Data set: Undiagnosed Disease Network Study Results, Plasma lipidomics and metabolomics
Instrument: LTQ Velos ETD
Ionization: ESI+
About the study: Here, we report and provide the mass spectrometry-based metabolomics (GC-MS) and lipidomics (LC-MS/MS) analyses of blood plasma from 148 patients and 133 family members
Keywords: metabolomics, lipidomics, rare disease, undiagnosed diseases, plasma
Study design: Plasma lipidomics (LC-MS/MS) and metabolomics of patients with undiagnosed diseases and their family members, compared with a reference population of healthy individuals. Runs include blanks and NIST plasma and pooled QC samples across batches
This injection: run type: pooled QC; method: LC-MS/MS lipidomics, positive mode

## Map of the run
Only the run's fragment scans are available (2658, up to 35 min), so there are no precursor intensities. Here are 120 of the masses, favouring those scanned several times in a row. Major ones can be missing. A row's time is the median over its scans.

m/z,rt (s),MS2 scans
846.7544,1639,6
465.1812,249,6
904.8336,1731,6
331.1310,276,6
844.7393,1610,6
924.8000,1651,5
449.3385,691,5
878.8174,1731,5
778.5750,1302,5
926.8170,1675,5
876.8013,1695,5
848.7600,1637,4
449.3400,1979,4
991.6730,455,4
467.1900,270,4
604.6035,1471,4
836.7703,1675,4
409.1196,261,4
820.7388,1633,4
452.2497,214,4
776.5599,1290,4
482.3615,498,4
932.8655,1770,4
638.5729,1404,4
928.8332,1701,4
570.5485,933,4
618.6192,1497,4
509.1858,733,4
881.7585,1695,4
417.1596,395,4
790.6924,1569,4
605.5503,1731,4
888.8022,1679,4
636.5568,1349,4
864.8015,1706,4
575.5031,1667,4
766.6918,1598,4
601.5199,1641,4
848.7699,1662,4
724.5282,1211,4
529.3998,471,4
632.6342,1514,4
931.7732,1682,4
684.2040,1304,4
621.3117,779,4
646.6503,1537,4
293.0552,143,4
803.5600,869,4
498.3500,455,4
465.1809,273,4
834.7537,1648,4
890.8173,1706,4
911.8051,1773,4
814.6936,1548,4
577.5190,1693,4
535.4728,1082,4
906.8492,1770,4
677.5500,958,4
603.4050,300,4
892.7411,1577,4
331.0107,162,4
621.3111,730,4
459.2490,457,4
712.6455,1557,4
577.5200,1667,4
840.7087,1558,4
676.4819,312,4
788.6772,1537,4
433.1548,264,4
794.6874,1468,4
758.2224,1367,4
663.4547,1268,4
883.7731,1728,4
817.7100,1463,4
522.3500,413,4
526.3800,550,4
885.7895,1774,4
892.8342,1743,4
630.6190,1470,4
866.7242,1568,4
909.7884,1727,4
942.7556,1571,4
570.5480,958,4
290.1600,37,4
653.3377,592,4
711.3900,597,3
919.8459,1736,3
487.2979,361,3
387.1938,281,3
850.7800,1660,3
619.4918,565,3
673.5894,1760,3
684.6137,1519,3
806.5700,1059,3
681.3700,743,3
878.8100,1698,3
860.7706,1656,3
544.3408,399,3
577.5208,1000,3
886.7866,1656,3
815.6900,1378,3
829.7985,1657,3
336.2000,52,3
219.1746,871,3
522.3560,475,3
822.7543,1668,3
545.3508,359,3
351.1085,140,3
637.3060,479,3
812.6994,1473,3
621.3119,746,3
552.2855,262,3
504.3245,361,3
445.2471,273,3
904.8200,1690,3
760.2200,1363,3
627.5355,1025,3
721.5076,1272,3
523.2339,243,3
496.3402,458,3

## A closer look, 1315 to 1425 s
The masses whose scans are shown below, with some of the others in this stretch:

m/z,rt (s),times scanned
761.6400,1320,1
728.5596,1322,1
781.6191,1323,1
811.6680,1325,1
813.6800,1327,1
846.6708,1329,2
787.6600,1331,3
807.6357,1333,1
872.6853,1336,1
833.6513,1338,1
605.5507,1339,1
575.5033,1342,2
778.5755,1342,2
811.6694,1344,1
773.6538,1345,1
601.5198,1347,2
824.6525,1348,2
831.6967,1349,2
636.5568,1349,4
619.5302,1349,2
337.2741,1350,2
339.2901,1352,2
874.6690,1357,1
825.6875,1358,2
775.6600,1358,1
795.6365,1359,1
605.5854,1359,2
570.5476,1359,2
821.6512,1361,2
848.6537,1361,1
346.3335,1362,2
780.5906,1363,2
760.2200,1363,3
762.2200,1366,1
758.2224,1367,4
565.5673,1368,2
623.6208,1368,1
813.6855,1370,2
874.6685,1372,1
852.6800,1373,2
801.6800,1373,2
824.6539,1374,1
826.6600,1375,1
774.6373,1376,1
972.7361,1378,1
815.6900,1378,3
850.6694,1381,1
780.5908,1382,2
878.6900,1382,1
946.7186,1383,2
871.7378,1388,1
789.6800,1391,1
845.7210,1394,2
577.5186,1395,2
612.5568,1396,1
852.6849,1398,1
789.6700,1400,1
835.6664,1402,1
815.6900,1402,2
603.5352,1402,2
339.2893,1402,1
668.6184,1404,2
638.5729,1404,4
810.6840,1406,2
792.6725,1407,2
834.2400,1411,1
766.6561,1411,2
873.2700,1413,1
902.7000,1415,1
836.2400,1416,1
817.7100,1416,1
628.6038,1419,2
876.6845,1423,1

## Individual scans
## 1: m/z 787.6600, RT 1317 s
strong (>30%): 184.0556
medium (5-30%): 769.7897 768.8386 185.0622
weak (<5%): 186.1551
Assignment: Ion formula probably C45H90N2O6P+. The selected precursor is its M+2 isotope peak.

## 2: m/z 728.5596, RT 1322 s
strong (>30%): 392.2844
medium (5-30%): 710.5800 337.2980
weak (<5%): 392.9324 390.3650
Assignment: Likely the lipid PE 36:1 (C41H80NO8P, [M+H-H2O]+).

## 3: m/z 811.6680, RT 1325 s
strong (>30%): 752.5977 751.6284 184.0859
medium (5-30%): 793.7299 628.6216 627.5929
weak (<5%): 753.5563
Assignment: Likely the lipid SM 42:3;O2 (C47H91N2O6P, [M+H]+). This scan alone may not settle the call.
Annotated peaks: 752.5977 = C44H83NO6P+; 751.6284 = C45H86NO5P+•

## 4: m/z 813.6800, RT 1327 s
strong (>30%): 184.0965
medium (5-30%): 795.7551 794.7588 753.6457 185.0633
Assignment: Ion formula probably C47H92N2O6P+. The selected precursor is its M+2 isotope peak.

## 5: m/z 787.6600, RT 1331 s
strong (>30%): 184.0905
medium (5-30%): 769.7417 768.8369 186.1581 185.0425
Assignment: Ion formula probably C45H90N2O6P+. The selected precursor is its M+2 isotope peak.

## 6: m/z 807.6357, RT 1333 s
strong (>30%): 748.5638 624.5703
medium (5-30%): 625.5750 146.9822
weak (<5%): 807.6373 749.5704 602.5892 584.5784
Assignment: Tentatively the lipid SM 40:2;O2 (C45H89N2O6P, [M+Na]+).
Annotated peaks: 807.6373 = C45H89N2NaO6P+ (precursor); 748.5638 = C42H80NNaO6P+; 146.9822 = C2H5NaO4P+

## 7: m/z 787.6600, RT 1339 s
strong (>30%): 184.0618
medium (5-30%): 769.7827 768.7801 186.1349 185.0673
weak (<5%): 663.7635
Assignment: Tentatively the lipid SM 40:2;O2 (C45H89N2O6P, [M+H]+). The selected precursor is its M+2 isotope peak.

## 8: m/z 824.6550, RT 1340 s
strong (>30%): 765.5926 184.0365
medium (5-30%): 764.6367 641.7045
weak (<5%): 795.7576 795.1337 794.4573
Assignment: C48H91NO7P+; most likely C48H90NO7P as [M+H]+. No structure assigned. Class: Glycerophospholipids. This scan alone may not settle the call.
Annotated peaks: 184.0365 = C4H11NO5P+

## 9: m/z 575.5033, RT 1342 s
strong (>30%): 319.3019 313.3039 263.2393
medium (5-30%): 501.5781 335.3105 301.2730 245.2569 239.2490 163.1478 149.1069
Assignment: Ion formula probably C37H67O4+.

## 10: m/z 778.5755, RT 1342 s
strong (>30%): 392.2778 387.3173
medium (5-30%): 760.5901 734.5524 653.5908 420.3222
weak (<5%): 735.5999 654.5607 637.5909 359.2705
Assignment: Ion formula probably C45H81NO7P+.

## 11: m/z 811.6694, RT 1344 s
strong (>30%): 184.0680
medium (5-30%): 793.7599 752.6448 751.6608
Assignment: Ion formula probably C47H92N2O6P+. This scan alone may not settle the call.

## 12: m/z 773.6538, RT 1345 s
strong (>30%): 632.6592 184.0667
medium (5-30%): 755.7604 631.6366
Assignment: Ion formula probably C44H90N2O6P+. Some main peaks are unassigned, so the spectrum may be mixed.

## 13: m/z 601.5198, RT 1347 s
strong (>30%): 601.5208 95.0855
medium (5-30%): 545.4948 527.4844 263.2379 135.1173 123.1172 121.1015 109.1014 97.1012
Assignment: Ion formula probably C39H69O4+.
Annotated peaks: 601.5208 = C39H69O4+ (precursor); 545.4948 = C36H65O3+; 527.4844 = C36H63O2+; 263.2379 = C18H31O+; 135.1173 = C10H15+; 123.1172 = C9H15+; 121.1015 = C9H13+; 109.1014 = C8H13+; 97.1012 = C7H13+; 95.0855 = C7H11+

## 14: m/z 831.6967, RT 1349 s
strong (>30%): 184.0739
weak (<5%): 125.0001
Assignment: C47H96N2O7P+; most likely C47H95N2O7P as [M+H]+. No structure assigned.
Annotated peaks: 184.0739 = C5H15NO4P+; 125.0001 = C2H6O4P+

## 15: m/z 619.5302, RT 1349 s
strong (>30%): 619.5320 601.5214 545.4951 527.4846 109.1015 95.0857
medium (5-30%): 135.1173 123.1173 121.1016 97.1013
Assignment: Ion formula probably C39H71O5+.
Annotated peaks: 619.5320 = C39H71O5+ (precursor); 601.5214 = C39H69O4+; 545.4951 = C36H65O3+; 527.4846 = C36H63O2+; 135.1173 = C10H15+; 123.1173 = C9H15+; 121.1016 = C9H13+; 109.1015 = C8H13+; 97.1013 = C7H13+; 95.0857 = C7H11+

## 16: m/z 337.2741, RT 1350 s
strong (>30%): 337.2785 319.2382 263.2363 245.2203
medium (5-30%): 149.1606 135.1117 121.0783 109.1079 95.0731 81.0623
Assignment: Ion formula probably C21H37O3+. Some main peaks are unassigned, so the spectrum may be mixed.

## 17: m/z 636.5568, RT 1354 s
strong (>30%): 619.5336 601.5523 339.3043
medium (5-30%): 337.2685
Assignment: Ion formula probably C39H74NO5+.
Annotated peaks: 619.5336 = C39H71O5+; 339.3043 = C25H39+

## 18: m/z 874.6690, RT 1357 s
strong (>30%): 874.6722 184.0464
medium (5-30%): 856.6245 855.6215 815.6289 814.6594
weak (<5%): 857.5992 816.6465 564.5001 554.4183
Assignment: The ion is C52H93NO7P+. This scan alone may not settle the call.

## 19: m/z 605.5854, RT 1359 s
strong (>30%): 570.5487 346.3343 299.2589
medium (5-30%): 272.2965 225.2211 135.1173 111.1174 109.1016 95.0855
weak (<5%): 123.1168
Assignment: Likely inorganic or metal-containing ion. This scan alone may not settle the call.

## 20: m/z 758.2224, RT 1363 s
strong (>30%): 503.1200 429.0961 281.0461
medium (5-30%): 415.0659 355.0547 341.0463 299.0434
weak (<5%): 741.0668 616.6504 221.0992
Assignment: Likely siloxane background ion. This scan alone may not settle the call.

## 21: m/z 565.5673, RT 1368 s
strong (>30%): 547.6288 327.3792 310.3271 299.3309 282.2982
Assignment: The ion is C36H73N2O2+. This scan alone may not settle the call. Some main peaks are unassigned, so the spectrum may be mixed.

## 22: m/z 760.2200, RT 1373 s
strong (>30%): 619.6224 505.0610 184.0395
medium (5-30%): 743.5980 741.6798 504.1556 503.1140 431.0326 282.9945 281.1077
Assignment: Likely siloxane background ion. This scan alone may not settle the call.

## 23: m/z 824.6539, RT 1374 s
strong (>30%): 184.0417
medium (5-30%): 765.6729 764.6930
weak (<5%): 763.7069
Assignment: Ion formula probably C48H91NO7P+. This scan alone may not settle the call. Some main peaks are unassigned, so the spectrum may be mixed.

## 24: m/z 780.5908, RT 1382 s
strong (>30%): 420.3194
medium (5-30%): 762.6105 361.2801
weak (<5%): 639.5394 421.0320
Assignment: Ion formula probably C45H83NO7P+. This scan alone may not settle the call.

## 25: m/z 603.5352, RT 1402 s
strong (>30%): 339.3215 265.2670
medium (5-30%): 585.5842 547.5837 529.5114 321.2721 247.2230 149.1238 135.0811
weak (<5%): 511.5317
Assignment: Ion formula probably C39H71O4+. This scan alone may not settle the call.

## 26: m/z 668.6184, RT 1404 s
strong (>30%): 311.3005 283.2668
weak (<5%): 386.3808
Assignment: Ion formula probably C41H82NO5+. This scan alone may not settle the call. Some main peaks are unassigned, so the spectrum may be mixed.

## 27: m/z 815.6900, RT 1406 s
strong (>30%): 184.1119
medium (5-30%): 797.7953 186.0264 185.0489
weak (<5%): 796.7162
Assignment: Tentatively the lipid SM 42:2;O2 (C47H93N2O6P, [M+H]+). The selected precursor is its M+2 isotope peak.

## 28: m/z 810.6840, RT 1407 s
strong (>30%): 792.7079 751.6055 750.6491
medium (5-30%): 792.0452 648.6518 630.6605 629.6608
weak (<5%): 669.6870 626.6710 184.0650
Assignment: Ion formula probably C48H92NO8+. This scan alone may not settle the call. Some main peaks are unassigned, so the spectrum may be mixed.

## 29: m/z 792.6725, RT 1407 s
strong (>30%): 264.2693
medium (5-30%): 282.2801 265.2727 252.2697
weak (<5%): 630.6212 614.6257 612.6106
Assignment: Likely the lipid HexCer 42:2;O2 (C48H91NO8, [M+H-H2O]+).
Annotated peaks: 614.6257 = C42H80NO+; 282.2801 = C18H36NO+; 264.2693 = C18H34N+; 252.2697 = C17H34N+

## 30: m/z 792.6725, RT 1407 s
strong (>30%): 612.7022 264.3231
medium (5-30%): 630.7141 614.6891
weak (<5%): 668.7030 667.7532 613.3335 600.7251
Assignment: The ion is C48H90NO7+. This scan alone may not settle the call. Some main peaks are unassigned, so the spectrum may be mixed.

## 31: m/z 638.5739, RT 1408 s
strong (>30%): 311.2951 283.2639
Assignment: Ion formula probably C39H76NO5+.
Annotated peaks: 311.2951 = C20H39O2+; 283.2639 = C18H35O2+

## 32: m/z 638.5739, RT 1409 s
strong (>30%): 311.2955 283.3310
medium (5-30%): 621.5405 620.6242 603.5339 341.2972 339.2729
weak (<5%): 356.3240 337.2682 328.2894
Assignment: Ion formula probably C39H76NO5+.

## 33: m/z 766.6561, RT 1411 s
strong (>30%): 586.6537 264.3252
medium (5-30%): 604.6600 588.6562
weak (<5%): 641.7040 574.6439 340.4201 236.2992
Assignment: The ion is C46H88NO7+. This scan alone may not settle the call.

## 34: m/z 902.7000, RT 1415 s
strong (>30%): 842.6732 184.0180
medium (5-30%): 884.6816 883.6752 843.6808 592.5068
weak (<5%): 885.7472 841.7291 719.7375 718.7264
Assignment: Ion formula probably C54H97NO7P+. This scan alone may not settle the call.

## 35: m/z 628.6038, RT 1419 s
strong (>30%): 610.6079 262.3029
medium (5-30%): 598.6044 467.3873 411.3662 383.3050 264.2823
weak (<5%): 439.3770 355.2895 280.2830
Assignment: The ion is C42H78NO2+. This scan alone may not settle the call. Some main peaks are unassigned, so the spectrum may be mixed.

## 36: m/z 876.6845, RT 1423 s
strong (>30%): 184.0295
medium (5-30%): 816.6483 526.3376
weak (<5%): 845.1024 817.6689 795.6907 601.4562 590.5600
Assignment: Ion formula probably C52H95NO7P+. This scan alone may not settle the call.
Annotated peaks: 184.0295 = C8H9O3P+•

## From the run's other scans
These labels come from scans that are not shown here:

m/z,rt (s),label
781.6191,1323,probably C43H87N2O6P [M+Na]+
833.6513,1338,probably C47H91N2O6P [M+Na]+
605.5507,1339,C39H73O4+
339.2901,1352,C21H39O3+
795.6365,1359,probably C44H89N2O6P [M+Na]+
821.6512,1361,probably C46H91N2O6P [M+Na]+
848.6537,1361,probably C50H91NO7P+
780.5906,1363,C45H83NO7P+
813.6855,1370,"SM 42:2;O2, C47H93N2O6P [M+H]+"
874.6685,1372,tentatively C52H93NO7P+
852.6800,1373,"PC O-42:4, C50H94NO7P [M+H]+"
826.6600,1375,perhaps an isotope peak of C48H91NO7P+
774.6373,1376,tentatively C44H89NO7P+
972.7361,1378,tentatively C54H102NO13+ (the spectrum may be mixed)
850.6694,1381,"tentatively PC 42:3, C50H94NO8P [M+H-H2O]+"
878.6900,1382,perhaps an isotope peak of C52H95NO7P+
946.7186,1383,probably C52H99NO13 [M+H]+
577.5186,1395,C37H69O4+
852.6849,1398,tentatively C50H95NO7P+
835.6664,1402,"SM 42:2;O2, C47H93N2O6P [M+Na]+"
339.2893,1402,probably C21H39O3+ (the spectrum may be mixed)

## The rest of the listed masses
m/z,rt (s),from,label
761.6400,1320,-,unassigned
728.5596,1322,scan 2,"likely PE 36:1, C41H80NO8P [M+H-H2O]+"
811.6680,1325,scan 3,"likely SM 42:3;O2, C47H91N2O6P [M+H]+"
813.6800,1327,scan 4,perhaps an isotope peak of C47H92N2O6P+
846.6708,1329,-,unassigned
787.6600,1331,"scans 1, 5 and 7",perhaps an isotope peak of C45H90N2O6P+
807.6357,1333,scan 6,"tentatively SM 40:2;O2, C45H89N2O6P [M+Na]+"
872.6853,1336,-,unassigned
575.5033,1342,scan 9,tentatively C37H67O4+
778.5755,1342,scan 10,tentatively C45H81NO7P+
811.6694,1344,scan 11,tentatively C47H92N2O6P+
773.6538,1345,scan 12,tentatively C44H90N2O6P+ (the spectrum may be mixed)
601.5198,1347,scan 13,tentatively C39H69O4+
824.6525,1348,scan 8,probably C48H90NO7P [M+H]+
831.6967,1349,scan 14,probably C47H95N2O7P [M+H]+
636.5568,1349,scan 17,tentatively C39H74NO5+
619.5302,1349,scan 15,tentatively C39H71O5+
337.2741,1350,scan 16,tentatively C21H37O3+ (the spectrum may be mixed)
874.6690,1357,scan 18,probably C52H93NO7P+
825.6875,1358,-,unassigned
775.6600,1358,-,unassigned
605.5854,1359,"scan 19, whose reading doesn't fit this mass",unassigned
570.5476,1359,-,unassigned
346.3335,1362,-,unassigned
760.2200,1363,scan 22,probably a siloxane background ion
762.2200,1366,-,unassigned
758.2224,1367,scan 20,probably a siloxane background ion
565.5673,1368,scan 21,probably C36H73N2O2+ (the spectrum may be mixed)
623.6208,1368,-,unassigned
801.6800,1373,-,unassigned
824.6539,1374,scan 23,tentatively C48H91NO7P+ (the spectrum may be mixed)
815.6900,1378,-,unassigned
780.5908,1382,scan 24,tentatively C45H83NO7P+
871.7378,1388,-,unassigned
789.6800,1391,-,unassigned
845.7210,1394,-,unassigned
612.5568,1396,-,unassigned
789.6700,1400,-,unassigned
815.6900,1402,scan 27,perhaps an isotope peak of C47H94N2O6P+
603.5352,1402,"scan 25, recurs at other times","tentatively C39H71O4+ (perhaps background, or a peak's tail)"
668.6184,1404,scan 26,tentatively C41H82NO5+ (the spectrum may be mixed)
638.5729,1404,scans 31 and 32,tentatively C39H76NO5+
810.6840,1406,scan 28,tentatively C48H92NO8+ (the spectrum may be mixed)
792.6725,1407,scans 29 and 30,"likely HexCer 42:2;O2, C48H91NO8 [M+H-H2O]+"
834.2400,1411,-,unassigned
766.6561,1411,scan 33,probably C46H88NO7+
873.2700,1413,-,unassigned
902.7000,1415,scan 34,tentatively C54H97NO7P+
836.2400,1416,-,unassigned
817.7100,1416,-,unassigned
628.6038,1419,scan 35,probably C42H78NO2+ (the spectrum may be mixed)
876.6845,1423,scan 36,tentatively C52H95NO7P+